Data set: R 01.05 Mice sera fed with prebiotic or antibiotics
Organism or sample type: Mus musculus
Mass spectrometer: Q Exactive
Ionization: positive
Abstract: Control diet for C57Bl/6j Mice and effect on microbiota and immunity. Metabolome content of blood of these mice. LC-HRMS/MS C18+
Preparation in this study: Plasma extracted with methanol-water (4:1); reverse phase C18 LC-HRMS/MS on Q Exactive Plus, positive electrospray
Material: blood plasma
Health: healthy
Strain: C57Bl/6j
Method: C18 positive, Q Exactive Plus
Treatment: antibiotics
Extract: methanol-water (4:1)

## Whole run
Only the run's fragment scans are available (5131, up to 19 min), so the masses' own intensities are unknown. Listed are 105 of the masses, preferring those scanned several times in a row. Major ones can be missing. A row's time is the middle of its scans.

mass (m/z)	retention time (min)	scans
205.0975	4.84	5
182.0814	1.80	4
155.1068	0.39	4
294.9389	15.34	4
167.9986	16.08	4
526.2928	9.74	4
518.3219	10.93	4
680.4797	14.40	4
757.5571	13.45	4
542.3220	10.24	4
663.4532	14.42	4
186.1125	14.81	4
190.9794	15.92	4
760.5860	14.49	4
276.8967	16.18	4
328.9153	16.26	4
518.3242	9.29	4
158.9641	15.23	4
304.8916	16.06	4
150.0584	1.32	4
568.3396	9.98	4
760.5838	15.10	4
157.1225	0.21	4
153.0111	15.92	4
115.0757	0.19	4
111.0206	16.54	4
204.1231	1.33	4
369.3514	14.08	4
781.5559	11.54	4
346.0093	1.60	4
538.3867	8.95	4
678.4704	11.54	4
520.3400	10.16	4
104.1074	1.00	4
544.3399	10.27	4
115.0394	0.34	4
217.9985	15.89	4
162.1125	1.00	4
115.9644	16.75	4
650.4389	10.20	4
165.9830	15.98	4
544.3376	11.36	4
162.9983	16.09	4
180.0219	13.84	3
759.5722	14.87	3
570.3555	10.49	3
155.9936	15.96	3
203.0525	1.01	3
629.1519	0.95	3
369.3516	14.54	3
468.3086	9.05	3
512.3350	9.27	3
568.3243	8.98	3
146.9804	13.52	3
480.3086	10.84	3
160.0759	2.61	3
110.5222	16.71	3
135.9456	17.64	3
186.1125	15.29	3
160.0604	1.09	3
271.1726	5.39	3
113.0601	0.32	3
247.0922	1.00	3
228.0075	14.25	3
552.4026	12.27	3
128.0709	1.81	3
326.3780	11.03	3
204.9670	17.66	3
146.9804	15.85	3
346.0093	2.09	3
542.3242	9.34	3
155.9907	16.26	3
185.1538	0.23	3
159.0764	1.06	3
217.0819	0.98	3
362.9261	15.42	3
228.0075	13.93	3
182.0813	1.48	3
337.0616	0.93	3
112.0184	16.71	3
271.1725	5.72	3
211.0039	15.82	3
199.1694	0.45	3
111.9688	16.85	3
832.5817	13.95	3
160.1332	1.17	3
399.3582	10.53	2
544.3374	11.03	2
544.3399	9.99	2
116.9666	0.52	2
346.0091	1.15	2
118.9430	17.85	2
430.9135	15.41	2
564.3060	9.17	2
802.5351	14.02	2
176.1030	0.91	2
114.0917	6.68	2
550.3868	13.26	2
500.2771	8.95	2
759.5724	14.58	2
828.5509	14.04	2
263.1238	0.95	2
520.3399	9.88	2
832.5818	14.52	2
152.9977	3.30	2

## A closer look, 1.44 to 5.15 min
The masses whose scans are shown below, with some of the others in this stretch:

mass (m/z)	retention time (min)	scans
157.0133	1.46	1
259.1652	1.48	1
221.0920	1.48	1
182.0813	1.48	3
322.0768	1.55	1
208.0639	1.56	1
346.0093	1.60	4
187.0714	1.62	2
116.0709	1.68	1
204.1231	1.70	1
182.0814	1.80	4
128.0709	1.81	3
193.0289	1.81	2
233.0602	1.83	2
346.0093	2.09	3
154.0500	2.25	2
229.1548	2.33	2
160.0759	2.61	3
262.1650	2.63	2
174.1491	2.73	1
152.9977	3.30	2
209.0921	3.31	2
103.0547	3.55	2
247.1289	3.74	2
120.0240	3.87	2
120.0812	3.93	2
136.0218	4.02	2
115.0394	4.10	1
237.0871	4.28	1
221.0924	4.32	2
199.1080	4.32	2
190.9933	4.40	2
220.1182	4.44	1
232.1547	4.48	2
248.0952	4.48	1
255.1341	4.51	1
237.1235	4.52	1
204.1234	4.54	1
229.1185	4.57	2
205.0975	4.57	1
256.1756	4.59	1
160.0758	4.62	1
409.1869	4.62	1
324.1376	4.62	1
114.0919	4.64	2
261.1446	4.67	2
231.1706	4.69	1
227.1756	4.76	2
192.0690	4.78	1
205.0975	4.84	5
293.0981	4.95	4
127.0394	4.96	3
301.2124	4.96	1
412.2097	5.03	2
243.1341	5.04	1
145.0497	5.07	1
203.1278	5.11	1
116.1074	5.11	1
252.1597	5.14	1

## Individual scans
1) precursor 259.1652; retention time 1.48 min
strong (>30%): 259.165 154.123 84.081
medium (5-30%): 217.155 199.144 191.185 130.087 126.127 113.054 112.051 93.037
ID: C12H23N2O4+; most likely C12H22N2O4 as [M+H]+. No structure assigned. Confidence 0.95. Likely class: Carboxylic acids and derivatives.
Structure candidates for C12H22N2O4 [M+H]+, most likely first: CCCC(=O)NCCCCC(NC(C)=O)C(=O)O (in silico) 20% | CCCC(=O)NC(CCCCNC(C)=O)C(=O)O (in silico) 4% | other 76%
Peak assignments: 84.081: C5H10N+ | 130.087: C6H12NO2+ | 154.123: C9H16NO+ | 217.155: C10H21N2O3+ | 259.165: precursor

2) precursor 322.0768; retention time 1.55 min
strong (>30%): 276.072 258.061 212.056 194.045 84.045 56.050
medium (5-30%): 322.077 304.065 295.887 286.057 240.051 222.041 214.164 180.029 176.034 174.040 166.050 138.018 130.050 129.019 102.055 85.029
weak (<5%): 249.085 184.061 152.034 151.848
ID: C11H16NO10+; most likely C11H15NO10 as [M+H]+. No structure assigned. Confidence 0.99. Likely class: Carboxylic acids and derivatives.
Structure candidates for C11H15NO10 [M+H]+, most likely first: O=C(O)CCC(NC(=O)CC(O)(CC(=O)O)C(=O)O)C(=O)O 37% | O=C(O)CCC(NC(=O)C(O)(CC(=O)O)CC(=O)O)C(=O)O 11% | NC(CCC(=O)O)C(=O)OC(CC(=O)O)(CC(=O)O)C(=O)O 6% | other 46%
Peak assignments: 56.050: C3H6N+ | 84.045: C4H6NO+ | 85.029: C4H5O2+ | 102.055: C4H8NO2+ | 129.019: C5H5O4+ | 130.050: C5H8NO3+ | 138.018: C6H4NO3+ | 152.034: C7H6NO3+ | 166.050: C8H8NO3+ | 174.040: C6H8NO5+ | 176.034: C9H6NO3+ | 180.029: C8H6NO4+ | 184.061: C8H10NO4+ | 194.045: C9H8NO4+ | 212.056: C9H10NO5+ | 222.041: C10H8NO5+ | 240.051: C10H10NO6+ | 258.061: C10H12NO7+ | 276.072: C10H14NO8+ | 286.057: C11H12NO8+ | 322.077: precursor

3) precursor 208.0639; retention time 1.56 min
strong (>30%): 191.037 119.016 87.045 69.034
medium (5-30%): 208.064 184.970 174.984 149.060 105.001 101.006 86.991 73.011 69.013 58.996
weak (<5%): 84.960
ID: Ion formula C7H14NO4S+; adduct and structure open. Confidence 1.00. Likely class: Carboxylic acids and derivatives.
Peak assignments: 58.996: C2H3S+ | 69.034: C4H5O+ | 73.011: C3H5S+ | 86.991: C3H3OS+ | 87.045: C4H7O2+ | 101.006: C4H5OS+ | 105.001: C3H5O2S+ | 119.016: C4H7O2S+ | 191.037: C7H11O4S+ | 208.064: precursor

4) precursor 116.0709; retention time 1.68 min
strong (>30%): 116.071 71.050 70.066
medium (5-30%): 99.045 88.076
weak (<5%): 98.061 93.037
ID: Ion formula C5H10NO2+; adduct and structure open. Confidence 1.00.
Peak assignments: 70.066: C4H8N+ | 71.050: C4H7O+ | 88.076: C4H10NO+ | 98.061: C5H8NO+ | 99.045: C5H7O2+ | 116.071: precursor

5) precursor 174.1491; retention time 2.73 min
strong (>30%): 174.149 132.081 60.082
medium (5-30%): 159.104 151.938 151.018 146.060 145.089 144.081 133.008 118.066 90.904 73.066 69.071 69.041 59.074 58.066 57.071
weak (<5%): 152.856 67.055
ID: Ion formula C9H20NO2+; adduct and structure open. Confidence 0.99. Likely class: Carboxylic acids and derivatives.
Structure candidates for C9H19NO2 [M+H]+, most likely first: 3-methyl-2-(trimethylammonio)pentanoate, CCC(C)C(C(=O)[O-])[N+](C)(C)C 10% | [(1S)-1-carboxy-3-methylbutyl]-trimethylazanium, CC(C)CC(C(=O)[O-])[N+](C)(C)C 3% | other 87%
Peak assignments: 57.071: C4H9+ | 58.066: C3H8N+ | 60.082: C3H10N+ | 67.055: C5H7+ | 69.071: C5H9+ | 73.066: C4H9O+ | 174.149: precursor

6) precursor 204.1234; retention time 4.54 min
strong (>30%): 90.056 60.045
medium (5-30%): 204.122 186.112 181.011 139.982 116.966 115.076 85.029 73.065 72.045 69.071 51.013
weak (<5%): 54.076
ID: Ion formula C9H18NO4+; adduct and structure open. Confidence 0.96. Likely class: Carboxylic acids and derivatives.
Peak assignments: 60.045: C2H6NO+ | 69.071: C5H9+ | 72.045: C3H6NO+ | 73.065: C4H9O+ | 85.029: C4H5O2+ | 90.056: C3H8NO2+ | 115.076: C6H11O2+ | 186.112: C9H16NO3+ | 204.122: precursor

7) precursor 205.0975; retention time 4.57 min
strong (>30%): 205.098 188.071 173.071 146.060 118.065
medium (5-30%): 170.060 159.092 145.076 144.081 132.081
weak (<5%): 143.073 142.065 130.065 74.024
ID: Ion formula C11H13N2O2+; adduct and structure open. Confidence 1.00. Likely class: Indoles and derivatives.
Peak assignments: 118.065: C8H8N+ | 130.065: C9H8N+ | 132.081: C9H10N+ | 142.065: C10H8N+ | 144.081: C10H10N+ | 145.076: C9H9N2+ | 146.060: C9H8NO+ | 159.092: C10H11N2+ | 170.060: C11H8NO+ | 173.071: C10H9N2O+ | 188.071: C11H10NO2+ | 205.098: precursor

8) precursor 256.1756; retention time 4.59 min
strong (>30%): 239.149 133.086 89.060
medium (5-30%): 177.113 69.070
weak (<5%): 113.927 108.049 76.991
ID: Best structure, with high confidence: pentaethylene glycol, OCCOCCOCCOCCOCCO (C10H22O6, [M+NH4]+). Confidence 0.90. Likely class: Organooxygen compounds.
Structure candidates for C10H22O6 [M+NH4]+, most likely first: pentaethylene glycol, OCCOCCOCCOCCOCCO 90% | other 10%
Peak assignments: 69.070: C5H9+ | 89.060: C4H9O2+ (*CCOCCO) | 133.086: C6H13O3+ (*CCOCCOCCO) | 177.113: C8H17O4+ (*CCOCCOCCOCCO)

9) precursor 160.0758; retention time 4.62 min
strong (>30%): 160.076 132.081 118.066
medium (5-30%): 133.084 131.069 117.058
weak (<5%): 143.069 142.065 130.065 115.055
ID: C10H10NO+; most likely C10H9NO as [M+H]+. No structure assigned. Confidence 0.95. Likely class: Indoles and derivatives.
Structure candidates for C10H9NO [M+H]+, most likely first: Indole-3-acetaldehyde, O=CCc1c[nH]c2ccccc12 29% | other 71%
Peak assignments: 118.066: C8H8N+ | 130.065: C9H8N+ | 132.081: C9H10N+ | 160.076: precursor

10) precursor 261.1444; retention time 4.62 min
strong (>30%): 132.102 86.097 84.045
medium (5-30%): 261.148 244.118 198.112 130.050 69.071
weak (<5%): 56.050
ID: Level 2: gamma-Glutamylleucine | C11H20N2O5 | [M+H]+ | CC(C)CC(N=C(O)CCC(N)C(=O)O)C(=O)O Stereochemistry is not determined. (Organic acids and derivatives / Carboxylic acids and derivatives).
Peak assignments: 56.050: C3H6N+ | 84.045: C4H6NO+ | 86.097: C5H12N+ | 130.050: C5H8NO3+ | 132.102: C6H14NO2+ | 198.112: C10H16NO3+ | 261.148: precursor

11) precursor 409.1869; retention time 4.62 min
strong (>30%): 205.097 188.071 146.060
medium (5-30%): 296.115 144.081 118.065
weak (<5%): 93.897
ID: Ion formula C22H25N4O4+; adduct and structure open. Confidence 0.99. Likely class: Indoles and derivatives.
Peak assignments: 118.065: C8H8N+ | 144.081: C10H10N+ | 146.060: C9H8NO+ | 188.071: C11H10NO2+ | 205.097: C11H13N2O2+

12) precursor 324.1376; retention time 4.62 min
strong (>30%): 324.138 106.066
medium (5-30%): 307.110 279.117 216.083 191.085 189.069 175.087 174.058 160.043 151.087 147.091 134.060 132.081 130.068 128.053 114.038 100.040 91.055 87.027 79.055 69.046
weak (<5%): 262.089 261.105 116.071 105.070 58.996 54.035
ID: Ion formula C15H22N3O3S+; adduct and structure open. Confidence 1.00. Likely class: Carboxylic acids and derivatives.
Peak assignments: 54.035: C3H4N+ | 58.996: C2H3S+ | 69.046: C3H5N2+ | 79.055: C6H7+ | 87.027: C4H7S+ | 91.055: C7H7+ | 100.040: C4H6NO2+ | 105.070: C8H9+ | 106.066: C7H8N+ | 114.038: C5H8NS+ | 116.071: C5H10NO2+ | 128.053: C6H10NS+ | 132.081: C9H10N+ | 134.060: C8H8NO+ | 147.091: C9H11N2+ | 151.087: C8H11N2O+ | 160.043: C6H10NO2S+ | 174.058: C7H12NO2S+ | 175.087: C10H11N2O+ | 189.069: C7H13N2O2S+ | 279.117: C14H19N2O2S+ | 324.138: precursor

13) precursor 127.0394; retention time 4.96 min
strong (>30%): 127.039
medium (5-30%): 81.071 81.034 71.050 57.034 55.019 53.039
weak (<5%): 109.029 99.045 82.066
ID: Ion formula C6H7O3+; adduct and structure open. Confidence 1.00. Likely class: Pyrans.
Peak assignments: 53.039: C4H5+ | 55.019: C3H3O+ | 57.034: C3H5O+ | 71.050: C4H7O+ | 81.034: C5H5O+ | 99.045: C5H7O2+ | 109.029: C6H5O2+ | 127.039: precursor

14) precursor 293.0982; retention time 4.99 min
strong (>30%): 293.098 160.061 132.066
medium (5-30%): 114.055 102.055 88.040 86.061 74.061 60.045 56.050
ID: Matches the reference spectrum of EDTA. Formula C10H16N2O8, ion [M+H]+, structure O=C(O)CN(CCN(CC(=O)O)CC(=O)O)CC(=O)O. A positional isomer or stereoisomer could give the same spectrum. Class: Carboxylic acids and derivatives.
Peak assignments: 56.050: C3H6N+ | 60.045: C2H6NO+ | 74.061: C3H8NO+ | 86.061: C4H8NO+ | 88.040: C3H6NO2+ | 102.055: C4H8NO2+ | 114.055: C5H8NO2+ | 132.066: C5H10NO3+ | 160.061: C6H10NO4+ (*CCN(CC(=O)O)CC(=O)O) | 293.098: precursor

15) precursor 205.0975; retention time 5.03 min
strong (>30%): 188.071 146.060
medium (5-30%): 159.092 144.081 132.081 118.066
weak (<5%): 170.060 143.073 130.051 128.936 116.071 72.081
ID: Neutral formula C11H12N2O2 ([M+H]+); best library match Tryptophan, SMILES NC(Cc1c[nH]c2ccccc12)C(=O)O. The spectrum does not separate it from O=C(O)CNCc1c[nH]c2ccccc12. Compound class: Indoles and derivatives.
Peak assignments: 118.066: C8H8N+ | 132.081: C9H10N+ | 144.081: C10H10N+ | 146.060: C9H8NO+ | 159.092: C10H11N2+ | 188.071: C11H10NO2+

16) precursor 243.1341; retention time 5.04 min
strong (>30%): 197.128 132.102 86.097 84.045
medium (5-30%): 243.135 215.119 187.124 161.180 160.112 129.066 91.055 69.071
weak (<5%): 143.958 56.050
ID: Ion formula C11H19N2O4+; adduct and structure open. Confidence 1.00. Likely class: Carboxylic acids and derivatives.
Peak assignments: 56.050: C3H6N+ | 69.071: C5H9+ | 84.045: C4H6NO+ | 86.097: C5H12N+ | 91.055: C7H7+ | 129.066: C5H9N2O2+ | 132.102: C6H14NO2+ | 197.128: C10H17N2O2+ | 243.135: precursor

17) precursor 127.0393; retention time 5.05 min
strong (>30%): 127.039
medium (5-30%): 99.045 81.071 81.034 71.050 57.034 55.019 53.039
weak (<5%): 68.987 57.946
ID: Ion formula C6H7O3+; adduct and structure open. Confidence 1.00. Likely class: Pyrans.
Peak assignments: 53.039: C4H5+ | 55.019: C3H3O+ | 57.034: C3H5O+ | 71.050: C4H7O+ | 81.034: C5H5O+ | 99.045: C5H7O2+ | 127.039: precursor

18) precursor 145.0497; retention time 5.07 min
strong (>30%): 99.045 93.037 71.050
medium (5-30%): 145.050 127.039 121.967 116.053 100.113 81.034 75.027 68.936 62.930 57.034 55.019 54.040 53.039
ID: Ion formula C6H9O4+; adduct and structure open. Confidence 1.00.
Peak assignments: 53.039: C4H5+ | 55.019: C3H3O+ | 57.034: C3H5O+ | 71.050: C4H7O+ | 81.034: C5H5O+ | 99.045: C5H7O2+ | 127.039: C6H7O3+ | 145.050: precursor

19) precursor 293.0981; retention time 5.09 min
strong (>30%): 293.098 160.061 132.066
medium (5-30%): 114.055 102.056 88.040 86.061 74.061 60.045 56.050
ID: Putatively EDTA (C10H16N2O8, [M+H]+): O=C(O)CN(CCN(CC(=O)O)CC(=O)O)CC(=O)O. Compound class: Organic acids and derivatives > Carboxylic acids and derivatives.
Peak assignments: 56.050: C3H6N+ | 60.045: C2H6NO+ | 74.061: C3H8NO+ | 86.061: C4H8NO+ | 88.040: C3H6NO2+ | 102.056: C4H8NO2+ | 114.055: C5H8NO2+ | 132.066: C5H10NO3+ | 160.061: C6H10NO4+ (*CCN(CC(=O)O)CC(=O)O) | 293.098: precursor

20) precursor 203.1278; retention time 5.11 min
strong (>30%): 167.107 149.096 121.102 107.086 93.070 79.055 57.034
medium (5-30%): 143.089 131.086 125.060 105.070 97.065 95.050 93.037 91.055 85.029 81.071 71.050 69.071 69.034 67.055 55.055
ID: C10H19O4+; most likely C10H18O4 as [M+H]+. No structure assigned. Confidence 0.94.
Peak assignments: 55.055: C4H7+ | 57.034: C3H5O+ | 67.055: C5H7+ | 69.034: C4H5O+ | 69.071: C5H9+ | 71.050: C4H7O+ | 79.055: C6H7+ | 81.071: C6H9+ | 85.029: C4H5O2+ | 91.055: C7H7+ | 93.070: C7H9+ | 95.050: C6H7O+ | 97.065: C6H9O+ | 105.070: C8H9+ | 107.086: C8H11+ | 121.102: C9H13+ | 125.060: C7H9O2+ | 131.086: C10H11+ | 149.096: C10H13O+ | 167.107: C10H15O2+

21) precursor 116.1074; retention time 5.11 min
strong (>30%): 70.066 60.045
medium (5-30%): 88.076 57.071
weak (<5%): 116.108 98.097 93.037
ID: Ion formula C6H14NO+; adduct and structure open. Confidence 1.00.
Peak assignments: 57.071: C4H9+ | 60.045: C2H6NO+ | 70.066: C4H8N+ | 88.076: C4H10NO+ | 116.108: precursor

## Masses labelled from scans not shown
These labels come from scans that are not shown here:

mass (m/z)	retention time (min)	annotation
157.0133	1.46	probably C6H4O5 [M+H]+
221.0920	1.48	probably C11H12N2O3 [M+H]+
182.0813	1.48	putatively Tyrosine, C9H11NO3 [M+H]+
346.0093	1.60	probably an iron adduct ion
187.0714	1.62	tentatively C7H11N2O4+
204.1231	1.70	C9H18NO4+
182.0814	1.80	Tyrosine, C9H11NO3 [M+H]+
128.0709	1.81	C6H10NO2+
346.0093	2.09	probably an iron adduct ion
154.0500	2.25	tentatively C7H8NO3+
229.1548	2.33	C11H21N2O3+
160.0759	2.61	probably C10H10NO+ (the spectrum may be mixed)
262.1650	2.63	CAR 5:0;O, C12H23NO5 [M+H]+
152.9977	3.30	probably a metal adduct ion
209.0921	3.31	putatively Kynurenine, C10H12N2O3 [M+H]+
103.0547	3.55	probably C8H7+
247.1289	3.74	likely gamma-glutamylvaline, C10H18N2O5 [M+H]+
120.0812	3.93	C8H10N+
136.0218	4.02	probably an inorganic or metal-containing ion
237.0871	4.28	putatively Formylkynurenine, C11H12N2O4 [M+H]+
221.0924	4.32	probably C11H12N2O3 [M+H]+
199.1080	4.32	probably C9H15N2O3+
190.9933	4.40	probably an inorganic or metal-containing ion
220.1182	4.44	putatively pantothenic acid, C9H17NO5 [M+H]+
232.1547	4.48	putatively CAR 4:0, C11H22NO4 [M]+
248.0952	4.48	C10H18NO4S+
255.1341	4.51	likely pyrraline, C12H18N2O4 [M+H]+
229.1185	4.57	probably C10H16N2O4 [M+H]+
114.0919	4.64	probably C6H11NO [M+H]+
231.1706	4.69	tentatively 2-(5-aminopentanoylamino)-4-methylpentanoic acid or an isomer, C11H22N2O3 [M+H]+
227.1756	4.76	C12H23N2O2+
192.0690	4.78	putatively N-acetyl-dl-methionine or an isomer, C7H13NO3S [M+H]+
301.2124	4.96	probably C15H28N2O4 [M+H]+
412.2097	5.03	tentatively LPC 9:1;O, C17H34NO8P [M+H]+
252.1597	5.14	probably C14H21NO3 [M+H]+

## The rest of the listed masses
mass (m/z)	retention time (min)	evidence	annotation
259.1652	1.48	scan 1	probably C12H22N2O4 [M+H]+
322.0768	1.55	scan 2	probably C11H15NO10 [M+H]+
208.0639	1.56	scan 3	C7H14NO4S+
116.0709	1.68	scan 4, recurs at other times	C5H10NO2+ (perhaps background, or a peak's tail)
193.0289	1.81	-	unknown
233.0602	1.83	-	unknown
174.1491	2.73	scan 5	C9H20NO2+
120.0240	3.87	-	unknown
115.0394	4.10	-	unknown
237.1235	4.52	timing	probably [M+H-H2O]+ of the molecule that gives 255.1341 (likely pyrraline)
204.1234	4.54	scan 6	C9H18NO4+
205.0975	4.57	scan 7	C11H13N2O2+
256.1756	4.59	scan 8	pentaethylene glycol, C10H22O6 [M+NH4]+, usually a lab contaminant
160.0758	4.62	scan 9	probably C10H9NO [M+H]+
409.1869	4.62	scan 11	C22H25N4O4+
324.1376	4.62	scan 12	C15H22N3O3S+
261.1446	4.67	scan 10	putatively gamma-Glutamylleucine or an isomer, C11H20N2O5 [M+H]+
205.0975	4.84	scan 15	putatively Tryptophan or an isomer, C11H12N2O2 [M+H]+
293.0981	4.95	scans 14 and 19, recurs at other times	putatively EDTA, C10H16N2O8 [M+H]+, usually a lab contaminant (perhaps background, or a peak's tail)
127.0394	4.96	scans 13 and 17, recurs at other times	C6H7O3+ (perhaps background, or a peak's tail)
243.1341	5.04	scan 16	C11H19N2O4+
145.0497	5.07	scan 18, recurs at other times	C6H9O4+ (perhaps background, or a peak's tail)
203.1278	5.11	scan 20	probably C10H18O4 [M+H]+
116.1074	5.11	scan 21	C6H14NO+

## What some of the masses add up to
- At 4.51 min, 2 masses probably come from one molecule, likely pyrraline (C12H18N2O4): 255.1341 [M+H]+ and 237.1235 [M+H-H2O]+.